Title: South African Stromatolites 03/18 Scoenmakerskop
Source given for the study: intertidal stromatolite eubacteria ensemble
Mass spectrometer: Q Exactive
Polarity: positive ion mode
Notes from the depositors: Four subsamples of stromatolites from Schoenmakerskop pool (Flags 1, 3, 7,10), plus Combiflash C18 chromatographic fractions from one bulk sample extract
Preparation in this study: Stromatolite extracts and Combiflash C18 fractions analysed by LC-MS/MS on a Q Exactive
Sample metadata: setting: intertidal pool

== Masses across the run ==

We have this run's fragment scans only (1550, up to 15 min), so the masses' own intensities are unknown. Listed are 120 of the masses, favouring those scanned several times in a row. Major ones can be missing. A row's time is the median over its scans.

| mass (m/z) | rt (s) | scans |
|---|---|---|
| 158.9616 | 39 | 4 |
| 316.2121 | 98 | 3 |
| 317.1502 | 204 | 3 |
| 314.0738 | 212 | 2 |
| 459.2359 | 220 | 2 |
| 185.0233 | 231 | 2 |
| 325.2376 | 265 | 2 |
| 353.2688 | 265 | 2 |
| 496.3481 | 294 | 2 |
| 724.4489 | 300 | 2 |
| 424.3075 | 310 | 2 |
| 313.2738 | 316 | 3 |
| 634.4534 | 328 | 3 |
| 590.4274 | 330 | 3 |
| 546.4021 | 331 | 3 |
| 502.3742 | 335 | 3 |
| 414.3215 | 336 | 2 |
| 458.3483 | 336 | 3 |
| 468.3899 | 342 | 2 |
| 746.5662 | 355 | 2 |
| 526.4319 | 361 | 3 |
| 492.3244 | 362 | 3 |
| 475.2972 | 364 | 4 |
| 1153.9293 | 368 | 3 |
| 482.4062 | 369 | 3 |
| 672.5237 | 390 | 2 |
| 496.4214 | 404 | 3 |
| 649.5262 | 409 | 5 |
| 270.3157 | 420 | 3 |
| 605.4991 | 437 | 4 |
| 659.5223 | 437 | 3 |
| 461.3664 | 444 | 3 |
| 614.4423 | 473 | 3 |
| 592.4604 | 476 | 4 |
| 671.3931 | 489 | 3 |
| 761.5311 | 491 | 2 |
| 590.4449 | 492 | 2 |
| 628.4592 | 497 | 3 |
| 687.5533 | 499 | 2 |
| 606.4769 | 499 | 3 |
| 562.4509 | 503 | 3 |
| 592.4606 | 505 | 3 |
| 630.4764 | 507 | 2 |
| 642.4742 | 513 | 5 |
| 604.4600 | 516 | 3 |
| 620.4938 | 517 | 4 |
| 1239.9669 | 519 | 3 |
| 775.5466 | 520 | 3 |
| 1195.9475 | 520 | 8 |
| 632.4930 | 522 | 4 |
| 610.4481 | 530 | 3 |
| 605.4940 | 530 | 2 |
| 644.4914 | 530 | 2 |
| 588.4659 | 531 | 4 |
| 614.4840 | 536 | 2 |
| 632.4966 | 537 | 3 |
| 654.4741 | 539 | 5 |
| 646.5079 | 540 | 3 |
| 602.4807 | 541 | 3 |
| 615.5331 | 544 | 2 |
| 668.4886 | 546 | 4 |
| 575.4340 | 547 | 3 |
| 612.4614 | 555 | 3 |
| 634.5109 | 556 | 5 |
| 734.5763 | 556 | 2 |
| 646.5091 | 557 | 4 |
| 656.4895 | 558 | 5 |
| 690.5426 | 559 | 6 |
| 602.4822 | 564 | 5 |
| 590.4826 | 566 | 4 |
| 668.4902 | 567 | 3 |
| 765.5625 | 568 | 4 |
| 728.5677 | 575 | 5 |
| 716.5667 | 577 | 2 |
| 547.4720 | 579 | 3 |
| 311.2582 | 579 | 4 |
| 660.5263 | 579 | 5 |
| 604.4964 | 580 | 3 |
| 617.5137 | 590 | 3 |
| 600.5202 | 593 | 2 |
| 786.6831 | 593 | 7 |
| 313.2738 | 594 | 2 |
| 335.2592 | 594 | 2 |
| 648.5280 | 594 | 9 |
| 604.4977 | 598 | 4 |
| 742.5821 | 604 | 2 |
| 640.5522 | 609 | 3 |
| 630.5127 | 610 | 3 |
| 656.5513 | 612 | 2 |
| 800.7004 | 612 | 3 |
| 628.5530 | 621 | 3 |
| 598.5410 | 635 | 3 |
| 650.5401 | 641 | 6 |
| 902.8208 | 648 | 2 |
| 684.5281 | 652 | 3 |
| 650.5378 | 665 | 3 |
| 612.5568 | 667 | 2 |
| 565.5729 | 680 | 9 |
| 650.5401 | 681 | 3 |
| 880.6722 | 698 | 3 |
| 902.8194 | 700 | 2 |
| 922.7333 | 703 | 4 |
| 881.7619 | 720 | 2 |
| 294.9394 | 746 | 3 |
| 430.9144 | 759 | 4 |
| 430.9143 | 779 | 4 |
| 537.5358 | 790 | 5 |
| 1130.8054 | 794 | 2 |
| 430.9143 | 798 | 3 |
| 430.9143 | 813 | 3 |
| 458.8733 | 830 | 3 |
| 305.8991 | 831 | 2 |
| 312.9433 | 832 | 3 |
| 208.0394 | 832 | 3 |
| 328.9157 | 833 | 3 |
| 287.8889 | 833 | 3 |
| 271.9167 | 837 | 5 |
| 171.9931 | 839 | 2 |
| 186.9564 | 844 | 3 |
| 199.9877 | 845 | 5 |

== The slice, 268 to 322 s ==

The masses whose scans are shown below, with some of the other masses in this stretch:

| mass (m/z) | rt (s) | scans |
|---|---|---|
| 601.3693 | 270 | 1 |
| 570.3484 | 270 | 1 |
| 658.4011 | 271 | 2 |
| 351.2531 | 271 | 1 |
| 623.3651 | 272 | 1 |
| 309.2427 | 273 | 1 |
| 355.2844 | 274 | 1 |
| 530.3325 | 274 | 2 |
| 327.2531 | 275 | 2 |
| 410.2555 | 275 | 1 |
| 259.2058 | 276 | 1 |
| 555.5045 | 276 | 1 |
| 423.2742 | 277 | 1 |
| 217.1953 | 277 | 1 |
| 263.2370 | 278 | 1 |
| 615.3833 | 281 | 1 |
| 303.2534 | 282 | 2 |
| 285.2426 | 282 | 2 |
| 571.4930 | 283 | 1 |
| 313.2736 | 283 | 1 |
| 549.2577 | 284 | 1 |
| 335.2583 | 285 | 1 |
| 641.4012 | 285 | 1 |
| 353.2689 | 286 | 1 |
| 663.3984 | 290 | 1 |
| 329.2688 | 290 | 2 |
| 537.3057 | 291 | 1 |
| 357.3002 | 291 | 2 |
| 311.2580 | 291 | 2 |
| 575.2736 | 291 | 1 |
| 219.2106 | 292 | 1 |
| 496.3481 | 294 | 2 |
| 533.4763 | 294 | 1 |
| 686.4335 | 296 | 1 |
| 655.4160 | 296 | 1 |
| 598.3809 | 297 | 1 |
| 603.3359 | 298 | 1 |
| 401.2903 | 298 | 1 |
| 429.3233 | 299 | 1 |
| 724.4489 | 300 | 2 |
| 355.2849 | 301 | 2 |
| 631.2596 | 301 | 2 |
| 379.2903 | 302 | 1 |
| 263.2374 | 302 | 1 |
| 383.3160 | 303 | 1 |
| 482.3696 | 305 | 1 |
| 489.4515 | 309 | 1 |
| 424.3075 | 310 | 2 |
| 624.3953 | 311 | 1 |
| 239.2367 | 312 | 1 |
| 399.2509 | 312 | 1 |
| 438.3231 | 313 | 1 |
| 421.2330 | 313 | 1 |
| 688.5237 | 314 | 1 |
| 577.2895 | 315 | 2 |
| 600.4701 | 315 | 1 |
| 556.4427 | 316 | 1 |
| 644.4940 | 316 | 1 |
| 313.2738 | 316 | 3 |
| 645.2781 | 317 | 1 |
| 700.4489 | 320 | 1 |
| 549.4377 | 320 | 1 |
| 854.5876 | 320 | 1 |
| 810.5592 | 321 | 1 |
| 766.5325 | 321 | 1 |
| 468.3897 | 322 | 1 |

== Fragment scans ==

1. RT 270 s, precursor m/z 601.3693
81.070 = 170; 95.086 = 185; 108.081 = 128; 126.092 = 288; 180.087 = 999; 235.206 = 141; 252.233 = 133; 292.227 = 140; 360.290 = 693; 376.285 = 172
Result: Tentative formulas, best first: C30H53N2O10+ 0.83. If right, neutral C30H52N2O10, [M+H]+. If C30H53N2O10+: peaks explained: 376.285 C23H38NO3+, 360.290 C23H38NO2+, 292.227 C18H30NO2+, 252.233 C16H30NO+, 235.206 C16H27O+, 180.087 C6H14NO5+, 126.092 C7H12NO+, 108.081 C7H10N+, 95.086 C7H11+, 81.070 C6H9+.

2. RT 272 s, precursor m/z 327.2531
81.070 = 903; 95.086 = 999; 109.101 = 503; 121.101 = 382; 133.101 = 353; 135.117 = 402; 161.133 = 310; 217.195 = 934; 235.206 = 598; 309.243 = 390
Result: Tentatively the lipid MG 16:2 (C19H34O4, [M+H]+).
Peaks:
  m/z 309.243 C19H33O3+ loss of H2O
  m/z 235.206 C16H27O+ loss of C3H8O3
  m/z 217.195 C16H25+
  m/z 161.133 C12H17+
  m/z 135.117 C10H15+
  m/z 133.101 C10H13+
  m/z 109.101 C8H13+
  m/z 95.086 C7H11+
  m/z 81.070 C6H9+

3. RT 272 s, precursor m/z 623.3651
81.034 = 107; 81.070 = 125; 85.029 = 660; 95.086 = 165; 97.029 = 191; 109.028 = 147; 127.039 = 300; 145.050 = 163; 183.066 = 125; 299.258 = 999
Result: Tentative composition C30H55O13+.
Peaks:
  m/z 299.258 C18H35O3+
  m/z 183.066 C9H11O4+
  m/z 145.050 C6H9O4+
  m/z 127.039 C6H7O3+
  m/z 109.028 C6H5O2+
  m/z 97.029 C5H5O2+
  m/z 95.086 C7H11+
  m/z 85.029 C4H5O2+
  m/z 81.070 C6H9+
  m/z 81.034 C5H5O+

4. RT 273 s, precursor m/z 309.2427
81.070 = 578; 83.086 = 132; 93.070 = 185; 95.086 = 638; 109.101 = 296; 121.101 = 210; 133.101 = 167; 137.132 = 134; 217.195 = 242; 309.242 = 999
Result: Comes out with scan 2, and together they fit one molecule, C19H34O4, as [M+H]+ there and [M+H-H2O]+ here. The ion is then C19H33O3+.
Peaks:
  m/z 309.242 precursor
  m/z 217.195 C16H25+ loss of C3H8O3
  m/z 137.132 C10H17+
  m/z 133.101 C10H13+
  m/z 109.101 C8H13+
  m/z 95.086 C7H11+
  m/z 93.070 C7H9+
  m/z 83.086 C6H11+
  m/z 81.070 C6H9+

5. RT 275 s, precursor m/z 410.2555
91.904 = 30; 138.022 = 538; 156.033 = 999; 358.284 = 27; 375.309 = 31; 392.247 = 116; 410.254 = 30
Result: Likely formula C19H39NO6S ([M+H]+, ion C19H40NO6S+).
Peaks:
  m/z 410.254 precursor
  m/z 392.247 C19H38NO5S+ loss of H2O
  m/z 156.033 C3H10NO4S+
  m/z 138.022 C3H8NO3S+

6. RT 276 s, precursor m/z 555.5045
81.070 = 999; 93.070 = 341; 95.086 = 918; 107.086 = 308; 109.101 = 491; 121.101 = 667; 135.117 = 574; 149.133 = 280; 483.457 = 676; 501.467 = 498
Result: By mass alone: 149.133 C11H17+, 135.117 C10H15+, 109.101 C8H13+, 107.086 C8H11+, 95.086 C7H11+, 93.070 C7H9+, 81.070 C6H9+.

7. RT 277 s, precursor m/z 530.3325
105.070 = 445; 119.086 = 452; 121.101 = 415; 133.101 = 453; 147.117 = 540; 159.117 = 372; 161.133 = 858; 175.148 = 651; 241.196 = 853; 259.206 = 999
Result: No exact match. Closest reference: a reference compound, C=C1C(OC2OC(CO)C(O)C(O)C2O)CC2C(C)(C)C(O)CCC2(C)C1CCC(C)=CCO ([M+NH4]+ 502.3374), shifted by +27.9949 (+CO). Likely C27H44O9, observed as [M+NH4]+. The link is tentative.
Peaks:
  m/z 241.196 C18H25+
  m/z 175.148 C13H19+
  m/z 161.133 C12H17+
  m/z 159.117 C12H15+
  m/z 147.117 C11H15+
  m/z 133.101 C10H13+
  m/z 119.086 C9H11+
  m/z 105.070 C8H9+

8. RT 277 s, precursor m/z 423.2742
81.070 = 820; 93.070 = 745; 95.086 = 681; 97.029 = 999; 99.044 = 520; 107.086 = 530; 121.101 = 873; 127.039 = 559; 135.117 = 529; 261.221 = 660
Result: Composition C24H39O6+; not identified further.
Peaks:
  m/z 261.221 C18H29O+
  m/z 135.117 C10H15+
  m/z 127.039 C6H7O3+
  m/z 107.086 C8H11+
  m/z 99.044 C5H7O2+
  m/z 97.029 C5H5O2+
  m/z 95.086 C7H11+
  m/z 93.070 C7H9+
  m/z 81.070 C6H9+

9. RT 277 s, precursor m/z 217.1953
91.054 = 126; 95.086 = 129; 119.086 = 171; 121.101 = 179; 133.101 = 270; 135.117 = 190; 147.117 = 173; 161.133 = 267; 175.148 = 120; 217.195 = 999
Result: Composition C16H25+; not identified further.
Peaks:
  m/z 217.195 precursor
  m/z 175.148 C13H19+ loss of C3H6
  m/z 161.133 C12H17+ loss of C4H8
  m/z 147.117 C11H15+ loss of C5H10
  m/z 135.117 C10H15+ loss of C6H10
  m/z 133.101 C10H13+ loss of C6H12
  m/z 119.086 C9H11+ loss of C7H14
  m/z 95.086 C7H11+
  m/z 91.054 C7H7+

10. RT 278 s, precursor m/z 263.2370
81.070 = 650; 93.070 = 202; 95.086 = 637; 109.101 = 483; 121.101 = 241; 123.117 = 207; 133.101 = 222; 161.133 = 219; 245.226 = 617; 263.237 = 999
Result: Composition C18H31O+; not identified further. Likely class: Fatty Acyls.
Peaks:
  m/z 263.237 precursor
  m/z 245.226 C18H29+ loss of H2O
  m/z 161.133 C12H17+
  m/z 133.101 C10H13+
  m/z 109.101 C8H13+
  m/z 95.086 C7H11+
  m/z 93.070 C7H9+
  m/z 81.070 C6H9+

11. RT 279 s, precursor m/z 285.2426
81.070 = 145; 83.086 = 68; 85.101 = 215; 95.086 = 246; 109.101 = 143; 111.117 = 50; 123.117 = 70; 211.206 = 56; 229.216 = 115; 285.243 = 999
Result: Composition C17H33O3+; not identified further.
Peaks:
  m/z 285.243 precursor
  m/z 229.216 C14H29O2+ loss of C3H4O
  m/z 211.206 C14H27O+ loss of C3H6O2
  m/z 111.117 C8H15+
  m/z 109.101 C8H13+
  m/z 95.086 C7H11+
  m/z 85.101 C6H13+
  m/z 83.086 C6H11+
  m/z 81.070 C6H9+

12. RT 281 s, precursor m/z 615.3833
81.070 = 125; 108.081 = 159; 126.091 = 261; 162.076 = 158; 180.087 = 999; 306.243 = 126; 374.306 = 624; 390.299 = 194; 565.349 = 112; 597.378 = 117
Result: Tentative composition C35H55N2O5S+.
Peaks:
  m/z 390.299 C24H40NO3+
  m/z 374.306 C24H40NO2+
  m/z 306.243 C19H32NO2+
  m/z 180.087 C6H14NO5+
  m/z 162.076 C6H12NO4+
  m/z 126.091 C7H12NO+
  m/z 108.081 C7H10N+
  m/z 81.070 C6H9+

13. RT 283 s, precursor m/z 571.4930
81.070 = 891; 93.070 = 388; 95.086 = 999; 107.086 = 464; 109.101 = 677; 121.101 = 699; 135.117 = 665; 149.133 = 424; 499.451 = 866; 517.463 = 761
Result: Likely formula C34H66O6 ([M+H]+, ion C34H67O6+).
Peaks:
  m/z 517.463 C34H61O3+ loss of 3 H2O
  m/z 499.451 C34H59O2+
  m/z 149.133 C11H17+
  m/z 135.117 C10H15+
  m/z 109.101 C8H13+
  m/z 107.086 C8H11+
  m/z 95.086 C7H11+
  m/z 93.070 C7H9+
  m/z 81.070 C6H9+

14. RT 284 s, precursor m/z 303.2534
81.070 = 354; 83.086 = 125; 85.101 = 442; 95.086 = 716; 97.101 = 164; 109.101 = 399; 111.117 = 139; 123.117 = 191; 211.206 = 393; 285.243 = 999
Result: Tentative: MG 14:0 (C17H34O4, [M+H]+). The spectrum gives chain length, not branching or attachment site.
Peaks:
  m/z 285.243 C17H33O3+ loss of H2O
  m/z 211.206 C14H27O+ loss of C3H8O3
  m/z 111.117 C8H15+
  m/z 109.101 C8H13+
  m/z 97.101 C7H13+
  m/z 95.086 C7H11+
  m/z 85.101 C6H13+
  m/z 83.086 C6H11+
  m/z 81.070 C6H9+

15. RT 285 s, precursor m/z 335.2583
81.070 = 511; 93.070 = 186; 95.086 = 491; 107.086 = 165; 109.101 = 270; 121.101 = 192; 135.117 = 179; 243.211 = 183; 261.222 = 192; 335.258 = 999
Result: Composition C21H35O3+; not identified further.
Peaks:
  m/z 335.258 precursor
  m/z 261.222 C18H29O+ loss of C3H6O2
  m/z 243.211 C18H27+ loss of C3H8O3
  m/z 135.117 C10H15+
  m/z 109.101 C8H13+
  m/z 107.086 C8H11+
  m/z 95.086 C7H11+
  m/z 93.070 C7H9+
  m/z 81.070 C6H9+

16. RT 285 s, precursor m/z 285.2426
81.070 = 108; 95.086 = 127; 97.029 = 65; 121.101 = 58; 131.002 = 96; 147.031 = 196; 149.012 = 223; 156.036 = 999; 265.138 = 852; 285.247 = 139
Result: Elutes with scan 14, and together they fit one molecule, C17H34O4, as [M+H]+ there and [M+H-H2O]+ here. That would make the ion C17H33O3+.

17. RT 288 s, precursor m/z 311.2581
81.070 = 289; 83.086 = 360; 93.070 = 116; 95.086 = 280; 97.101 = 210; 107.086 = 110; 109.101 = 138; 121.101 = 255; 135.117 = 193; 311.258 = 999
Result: Composition C19H35O3+; not identified further. Likely class: Glycerolipids.
Peaks:
  m/z 311.258 precursor
  m/z 135.117 C10H15+
  m/z 109.101 C8H13+
  m/z 107.086 C8H11+
  m/z 97.101 C7H13+
  m/z 95.086 C7H11+
  m/z 93.070 C7H9+
  m/z 83.086 C6H11+
  m/z 81.070 C6H9+

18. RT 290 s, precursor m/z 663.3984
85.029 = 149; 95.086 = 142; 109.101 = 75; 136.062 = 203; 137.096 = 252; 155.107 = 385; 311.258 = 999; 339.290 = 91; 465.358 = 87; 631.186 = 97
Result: By mass alone: 155.107 C9H15O2+, 137.096 C9H13O+, 136.062 C5H6N5+, 109.101 C8H13+, 95.086 C7H11+, 85.029 C4H5O2+.

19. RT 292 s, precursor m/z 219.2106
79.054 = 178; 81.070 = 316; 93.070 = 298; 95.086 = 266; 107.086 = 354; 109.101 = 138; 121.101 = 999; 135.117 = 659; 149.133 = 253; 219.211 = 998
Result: Composition C16H27+; not identified further. Possibly formed in the source.
Peaks:
  m/z 219.211 precursor
  m/z 149.133 C11H17+ loss of C5H10
  m/z 135.117 C10H15+ loss of C6H12
  m/z 109.101 C8H13+
  m/z 107.086 C8H11+
  m/z 95.086 C7H11+
  m/z 93.070 C7H9+
  m/z 81.070 C6H9+
  m/z 79.054 C6H7+

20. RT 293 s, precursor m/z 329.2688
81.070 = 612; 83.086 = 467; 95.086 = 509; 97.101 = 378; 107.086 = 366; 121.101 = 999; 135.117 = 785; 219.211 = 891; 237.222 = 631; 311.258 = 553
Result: Composition C19H37O4+; not identified further.
Peaks:
  m/z 311.258 C19H35O3+ loss of H2O
  m/z 237.222 C16H29O+ loss of C3H8O3
  m/z 219.211 C16H27+
  m/z 135.117 C10H15+
  m/z 107.086 C8H11+
  m/z 97.101 C7H13+
  m/z 95.086 C7H11+
  m/z 83.086 C6H11+
  m/z 81.070 C6H9+

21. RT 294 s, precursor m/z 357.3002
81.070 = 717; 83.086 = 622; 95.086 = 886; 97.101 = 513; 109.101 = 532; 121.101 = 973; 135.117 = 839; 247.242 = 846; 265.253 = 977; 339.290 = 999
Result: [M+H]+ of MG 18:1, C21H40O4; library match, given at the level the spectrum supports. Double-bond position and branching are not determined.
Peaks:
  m/z 339.290 C21H39O3+ loss of H2O
  m/z 265.253 C18H33O+ loss of C3H8O3
  m/z 247.242 C18H31+
  m/z 135.117 C10H15+
  m/z 109.101 C8H13+
  m/z 97.101 C7H13+
  m/z 95.086 C7H11+
  m/z 83.086 C6H11+
  m/z 81.070 C6H9+

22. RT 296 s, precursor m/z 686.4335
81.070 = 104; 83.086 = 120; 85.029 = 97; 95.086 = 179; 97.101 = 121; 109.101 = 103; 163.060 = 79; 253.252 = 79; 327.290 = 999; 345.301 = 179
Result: Tentative composition C32H64NO14+.
Peaks:
  m/z 345.301 C20H41O4+
  m/z 327.290 C20H39O3+
  m/z 253.252 C17H33O+
  m/z 163.060 C6H11O5+
  m/z 109.101 C8H13+
  m/z 97.101 C7H13+
  m/z 95.086 C7H11+
  m/z 85.029 C4H5O2+
  m/z 83.086 C6H11+
  m/z 81.070 C6H9+

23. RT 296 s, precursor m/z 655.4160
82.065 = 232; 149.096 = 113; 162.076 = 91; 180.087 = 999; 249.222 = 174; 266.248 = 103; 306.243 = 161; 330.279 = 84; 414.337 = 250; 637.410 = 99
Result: Composition C34H59N2O10+; not identified further.
Peaks:
  m/z 414.337 C27H44NO2+
  m/z 330.279 C22H36NO+
  m/z 306.243 C19H32NO2+
  m/z 266.248 C17H32NO+
  m/z 249.222 C17H29O+
  m/z 180.087 C6H14NO5+
  m/z 162.076 C6H12NO4+
  m/z 149.096 C10H13O+
  m/z 82.065 C5H8N+

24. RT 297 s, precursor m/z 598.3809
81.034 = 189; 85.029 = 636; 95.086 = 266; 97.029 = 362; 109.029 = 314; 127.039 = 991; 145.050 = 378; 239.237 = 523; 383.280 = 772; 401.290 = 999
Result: Likely formula C28H52O12 ([M+NH4]+, ion C28H56NO12+).
Peaks:
  m/z 401.290 C22H41O6+
  m/z 239.237 C16H31O+
  m/z 145.050 C6H9O4+
  m/z 127.039 C6H7O3+
  m/z 109.029 C6H5O2+
  m/z 97.029 C5H5O2+
  m/z 95.086 C7H11+
  m/z 85.029 C4H5O2+
  m/z 81.034 C5H5O+

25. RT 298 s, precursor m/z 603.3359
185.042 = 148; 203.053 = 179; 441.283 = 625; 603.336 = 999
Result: Comes out with scan 24, and the two masses fit one molecule, C28H52O12, as [M+NH4]+ there and [M+Na]+ here. The ion is then C28H52NaO12+.
Peaks:
  m/z 603.336 precursor
  m/z 441.283 C22H42NaO7+
  m/z 203.053 C6H12NaO6+
  m/z 185.042 C6H10NaO5+

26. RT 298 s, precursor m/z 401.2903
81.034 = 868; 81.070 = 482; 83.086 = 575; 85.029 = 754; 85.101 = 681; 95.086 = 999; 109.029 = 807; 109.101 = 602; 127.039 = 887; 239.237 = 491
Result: Composition C22H41O6+; not identified further.
Peaks:
  m/z 239.237 C16H31O+
  m/z 127.039 C6H7O3+
  m/z 109.101 C8H13+
  m/z 109.029 C6H5O2+
  m/z 95.086 C7H11+
  m/z 85.101 C6H13+
  m/z 85.029 C4H5O2+
  m/z 83.086 C6H11+
  m/z 81.070 C6H9+
  m/z 81.034 C5H5O+

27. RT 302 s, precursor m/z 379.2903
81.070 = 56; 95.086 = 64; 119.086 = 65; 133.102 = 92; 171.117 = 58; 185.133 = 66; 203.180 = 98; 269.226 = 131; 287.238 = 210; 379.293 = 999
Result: By mass alone: 171.117 C13H15+, 133.102 C10H13+, 119.086 C9H11+, 95.086 C7H11+, 81.070 C6H9+.

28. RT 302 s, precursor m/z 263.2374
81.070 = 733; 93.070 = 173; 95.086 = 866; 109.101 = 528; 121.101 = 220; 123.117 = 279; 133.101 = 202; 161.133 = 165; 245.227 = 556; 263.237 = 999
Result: Composition C18H31O+; not identified further.
Peaks:
  m/z 263.237 precursor
  m/z 245.227 C18H29+ loss of H2O
  m/z 161.133 C12H17+
  m/z 133.101 C10H13+
  m/z 109.101 C8H13+
  m/z 95.086 C7H11+
  m/z 93.070 C7H9+
  m/z 81.070 C6H9+

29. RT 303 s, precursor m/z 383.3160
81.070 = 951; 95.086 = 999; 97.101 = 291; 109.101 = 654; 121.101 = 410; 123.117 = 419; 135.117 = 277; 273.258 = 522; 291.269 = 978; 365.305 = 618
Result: Likely formula C23H42O4 ([M+H]+, ion C23H43O4+).
Peaks:
  m/z 365.305 C23H41O3+ loss of H2O
  m/z 291.269 C20H35O+ loss of C3H8O3
  m/z 273.258 C20H33+
  m/z 135.117 C10H15+
  m/z 109.101 C8H13+
  m/z 97.101 C7H13+
  m/z 95.086 C7H11+
  m/z 81.070 C6H9+

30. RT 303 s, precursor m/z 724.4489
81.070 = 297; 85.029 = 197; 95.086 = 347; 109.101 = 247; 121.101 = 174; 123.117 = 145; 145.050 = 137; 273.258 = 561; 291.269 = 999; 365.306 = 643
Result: Tentative formulas, best first: C35H66NO14+ 0.62. If right, neutral C35H62O14, [M+NH4]+. If C35H66NO14+: fragments: 365.306 C23H41O3+, 291.269 C20H35O+, 273.258 C20H33+, 145.050 C6H9O4+, 109.101 C8H13+, 95.086 C7H11+, 85.029 C4H5O2+, 81.070 C6H9+.

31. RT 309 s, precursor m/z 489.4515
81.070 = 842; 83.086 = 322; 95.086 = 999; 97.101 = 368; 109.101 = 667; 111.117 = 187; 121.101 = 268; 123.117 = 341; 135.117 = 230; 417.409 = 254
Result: Likely formula C29H60O5 ([M+H]+, ion C29H61O5+).
Peaks:
  m/z 417.409 C29H53O+
  m/z 135.117 C10H15+
  m/z 111.117 C8H15+
  m/z 109.101 C8H13+
  m/z 97.101 C7H13+
  m/z 95.086 C7H11+
  m/z 83.086 C6H11+
  m/z 81.070 C6H9+

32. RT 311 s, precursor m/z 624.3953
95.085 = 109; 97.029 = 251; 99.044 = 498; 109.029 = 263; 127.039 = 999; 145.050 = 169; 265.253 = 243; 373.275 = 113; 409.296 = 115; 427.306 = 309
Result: Likely formula C30H54O12 ([M+NH4]+, ion C30H58NO12+).
Peaks:
  m/z 427.306 C24H43O6+
  m/z 265.253 C18H33O+
  m/z 145.050 C6H9O4+
  m/z 127.039 C6H7O3+
  m/z 109.029 C6H5O2+
  m/z 99.044 C5H7O2+
  m/z 97.029 C5H5O2+
  m/z 95.085 C7H11+

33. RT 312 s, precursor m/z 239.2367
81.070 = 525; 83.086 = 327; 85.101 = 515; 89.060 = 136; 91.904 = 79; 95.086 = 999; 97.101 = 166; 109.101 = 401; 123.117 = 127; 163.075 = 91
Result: Composition C16H31O+; not identified further.
Peaks:
  m/z 109.101 C8H13+
  m/z 97.101 C7H13+
  m/z 95.086 C7H11+
  m/z 85.101 C6H13+
  m/z 83.086 C6H11+
  m/z 81.070 C6H9+

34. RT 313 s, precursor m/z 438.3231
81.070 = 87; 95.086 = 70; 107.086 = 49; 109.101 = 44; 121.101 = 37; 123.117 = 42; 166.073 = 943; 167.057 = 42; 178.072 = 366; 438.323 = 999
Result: Likely formula C26H39N5O ([M+H]+, ion C26H40N5O+). Likely class: Prenol lipids.
Peaks:
  m/z 438.323 precursor
  m/z 178.072 C7H8N5O+
  m/z 166.073 C6H8N5O+
  m/z 109.101 C8H13+
  m/z 107.086 C8H11+
  m/z 95.086 C7H11+
  m/z 81.070 C6H9+
Possible structures for C26H39N5O [M+H]+ (probability):
  0.10 C=C1CCC2C(C)(C)CCCC2(C)C1CCC(C)=CCn1c(=O)n(C)c2ncnc(N)c21
  0.09 CC(=CCn1c(=O)n(C)c2ncnc(N)c21)CCC1(C)C(C)CCC2(C)C(C)=CCCC21
  0.04 C=C1CCC2C(C)(C)CCCC2(C)C1CCC(C)=CCn1c[n+](C)c2ncnc(N[O-])c21
  0.77 other

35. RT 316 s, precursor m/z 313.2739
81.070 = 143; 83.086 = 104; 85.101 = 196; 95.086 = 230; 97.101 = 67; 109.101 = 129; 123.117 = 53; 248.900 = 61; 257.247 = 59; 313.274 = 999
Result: Composition C19H37O3+; not identified further.
Peaks:
  m/z 313.274 precursor
  m/z 257.247 C16H33O2+ loss of C3H4O
  m/z 109.101 C8H13+
  m/z 97.101 C7H13+
  m/z 95.086 C7H11+
  m/z 85.101 C6H13+
  m/z 83.086 C6H11+
  m/z 81.070 C6H9+

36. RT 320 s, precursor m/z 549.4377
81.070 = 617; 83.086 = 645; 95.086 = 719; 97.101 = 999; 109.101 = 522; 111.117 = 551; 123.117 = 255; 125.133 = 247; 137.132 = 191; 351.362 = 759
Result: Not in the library, but it fragments like a known compound (CC(O)CCCCCCCCCCCCCCCCCCCCCC(O)CCOC1OC(CO)C(O)C(O)C1O) offset by -28.0313 = -C2H4. Formula C30H60O8, [M+H]+. The link is tentative.
Peaks:
  m/z 137.132 C10H17+
  m/z 125.133 C9H17+
  m/z 111.117 C8H15+
  m/z 109.101 C8H13+
  m/z 97.101 C7H13+
  m/z 95.086 C7H11+
  m/z 83.086 C6H11+
  m/z 81.070 C6H9+

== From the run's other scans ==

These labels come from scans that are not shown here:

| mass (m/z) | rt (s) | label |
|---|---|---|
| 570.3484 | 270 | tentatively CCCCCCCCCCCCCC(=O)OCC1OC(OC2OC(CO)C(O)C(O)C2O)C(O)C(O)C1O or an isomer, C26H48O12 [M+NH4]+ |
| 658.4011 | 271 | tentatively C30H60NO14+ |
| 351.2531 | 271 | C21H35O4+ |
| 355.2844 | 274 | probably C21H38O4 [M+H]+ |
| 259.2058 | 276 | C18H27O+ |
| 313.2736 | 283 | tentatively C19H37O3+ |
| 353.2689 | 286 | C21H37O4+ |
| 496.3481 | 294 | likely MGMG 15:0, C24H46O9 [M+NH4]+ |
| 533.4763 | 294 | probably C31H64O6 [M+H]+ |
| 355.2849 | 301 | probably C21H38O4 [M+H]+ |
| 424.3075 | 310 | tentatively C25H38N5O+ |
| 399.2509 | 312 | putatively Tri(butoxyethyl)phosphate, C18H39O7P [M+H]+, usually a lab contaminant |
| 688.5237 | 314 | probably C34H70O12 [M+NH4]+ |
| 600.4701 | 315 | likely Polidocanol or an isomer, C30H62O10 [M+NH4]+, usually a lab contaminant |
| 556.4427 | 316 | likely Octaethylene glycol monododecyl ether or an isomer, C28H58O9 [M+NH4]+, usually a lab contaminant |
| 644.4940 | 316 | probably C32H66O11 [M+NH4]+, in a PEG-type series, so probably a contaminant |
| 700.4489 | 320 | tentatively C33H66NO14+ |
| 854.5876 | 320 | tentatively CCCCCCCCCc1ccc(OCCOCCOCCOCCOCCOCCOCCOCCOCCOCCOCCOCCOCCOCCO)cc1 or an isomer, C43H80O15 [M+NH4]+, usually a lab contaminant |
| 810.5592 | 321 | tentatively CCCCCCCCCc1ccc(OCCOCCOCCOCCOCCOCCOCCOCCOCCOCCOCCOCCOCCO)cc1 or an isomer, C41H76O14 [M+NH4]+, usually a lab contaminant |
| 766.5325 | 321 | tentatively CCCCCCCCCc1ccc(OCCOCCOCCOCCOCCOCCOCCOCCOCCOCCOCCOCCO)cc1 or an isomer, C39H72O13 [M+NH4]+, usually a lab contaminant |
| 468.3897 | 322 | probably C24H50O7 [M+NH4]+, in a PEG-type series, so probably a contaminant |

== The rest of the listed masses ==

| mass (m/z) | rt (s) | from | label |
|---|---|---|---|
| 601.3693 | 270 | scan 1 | not assigned |
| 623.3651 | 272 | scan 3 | tentatively C30H55O13+ |
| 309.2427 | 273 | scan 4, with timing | probably [M+H-H2O]+ of the molecule that gives 327.2531 (tentatively MG 16:2) |
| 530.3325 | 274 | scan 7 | probably C27H44O9 [M+NH4]+ |
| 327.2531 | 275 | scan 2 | tentatively MG 16:2, C19H34O4 [M+H]+ |
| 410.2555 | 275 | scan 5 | probably C19H39NO6S [M+H]+ |
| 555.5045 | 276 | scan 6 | not assigned |
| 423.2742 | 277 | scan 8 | C24H39O6+ |
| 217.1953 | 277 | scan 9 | C16H25+ |
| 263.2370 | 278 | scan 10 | C18H31O+ |
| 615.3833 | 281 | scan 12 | tentatively C35H55N2O5S+ |
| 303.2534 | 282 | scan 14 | tentatively MG 14:0 or an isomer, C17H34O4 [M+H]+ |
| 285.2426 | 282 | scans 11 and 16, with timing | probably [M+H-H2O]+ of the molecule that gives 303.2534 (tentatively MG 14:0 or an isomer) |
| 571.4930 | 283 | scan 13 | probably C34H66O6 [M+H]+ |
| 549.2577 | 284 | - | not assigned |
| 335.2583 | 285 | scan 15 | C21H35O3+ |
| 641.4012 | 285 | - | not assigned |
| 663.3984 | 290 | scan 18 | not assigned |
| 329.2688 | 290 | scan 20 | C19H37O4+ |
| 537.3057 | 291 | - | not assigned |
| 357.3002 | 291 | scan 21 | putatively MG 18:1, C21H40O4 [M+H]+ |
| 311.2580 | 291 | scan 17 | C19H35O3+ |
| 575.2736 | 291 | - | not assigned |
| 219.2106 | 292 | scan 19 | C16H27+ |
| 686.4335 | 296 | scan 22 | tentatively C32H64NO14+ |
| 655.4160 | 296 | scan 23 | C34H59N2O10+ |
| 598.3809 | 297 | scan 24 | probably C28H52O12 [M+NH4]+ |
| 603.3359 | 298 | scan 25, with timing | probably [M+Na]+ of the molecule that gives 598.3809 (C28H52O12) |
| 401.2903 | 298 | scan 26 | C22H41O6+ |
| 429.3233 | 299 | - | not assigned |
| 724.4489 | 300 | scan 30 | not assigned |
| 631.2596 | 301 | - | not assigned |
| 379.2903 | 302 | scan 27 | not assigned |
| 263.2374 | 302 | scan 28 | C18H31O+ |
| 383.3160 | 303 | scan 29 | probably C23H42O4 [M+H]+ |
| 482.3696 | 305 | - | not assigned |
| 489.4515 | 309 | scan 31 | probably C29H60O5 [M+H]+ |
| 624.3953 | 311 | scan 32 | probably C30H54O12 [M+NH4]+ |
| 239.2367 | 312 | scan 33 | C16H31O+ |
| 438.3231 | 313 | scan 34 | probably C26H39N5O [M+H]+ |
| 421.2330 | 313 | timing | probably [M+Na]+ of the molecule that gives 399.2509 (putatively Tri(butoxyethyl)phosphate), usually a lab contaminant |
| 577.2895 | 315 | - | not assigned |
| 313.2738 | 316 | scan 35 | C19H37O3+ |
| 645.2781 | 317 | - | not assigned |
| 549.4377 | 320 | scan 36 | probably C30H60O8 [M+H]+ |

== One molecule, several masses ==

- At 275 s, 2 masses probably come from one molecule, tentatively MG 16:2 (C19H34O4): 327.2531 [M+H]+ and 309.2427 [M+H-H2O]+.
- At 282 s, 2 masses probably come from one molecule, tentatively MG 14:0 or an isomer (C17H34O4): 303.2534 [M+H]+ and 285.2426 [M+H-H2O]+.
- At 297 s, 2 masses probably come from one molecule, C28H52O12: 598.3809 [M+NH4]+ and 603.3359 [M+Na]+.
- At 312 s, 2 masses probably come from one molecule, putatively Tri(butoxyethyl)phosphate (C18H39O7P), usually a lab contaminant: 399.2509 [M+H]+ and 421.2330 [M+Na]+.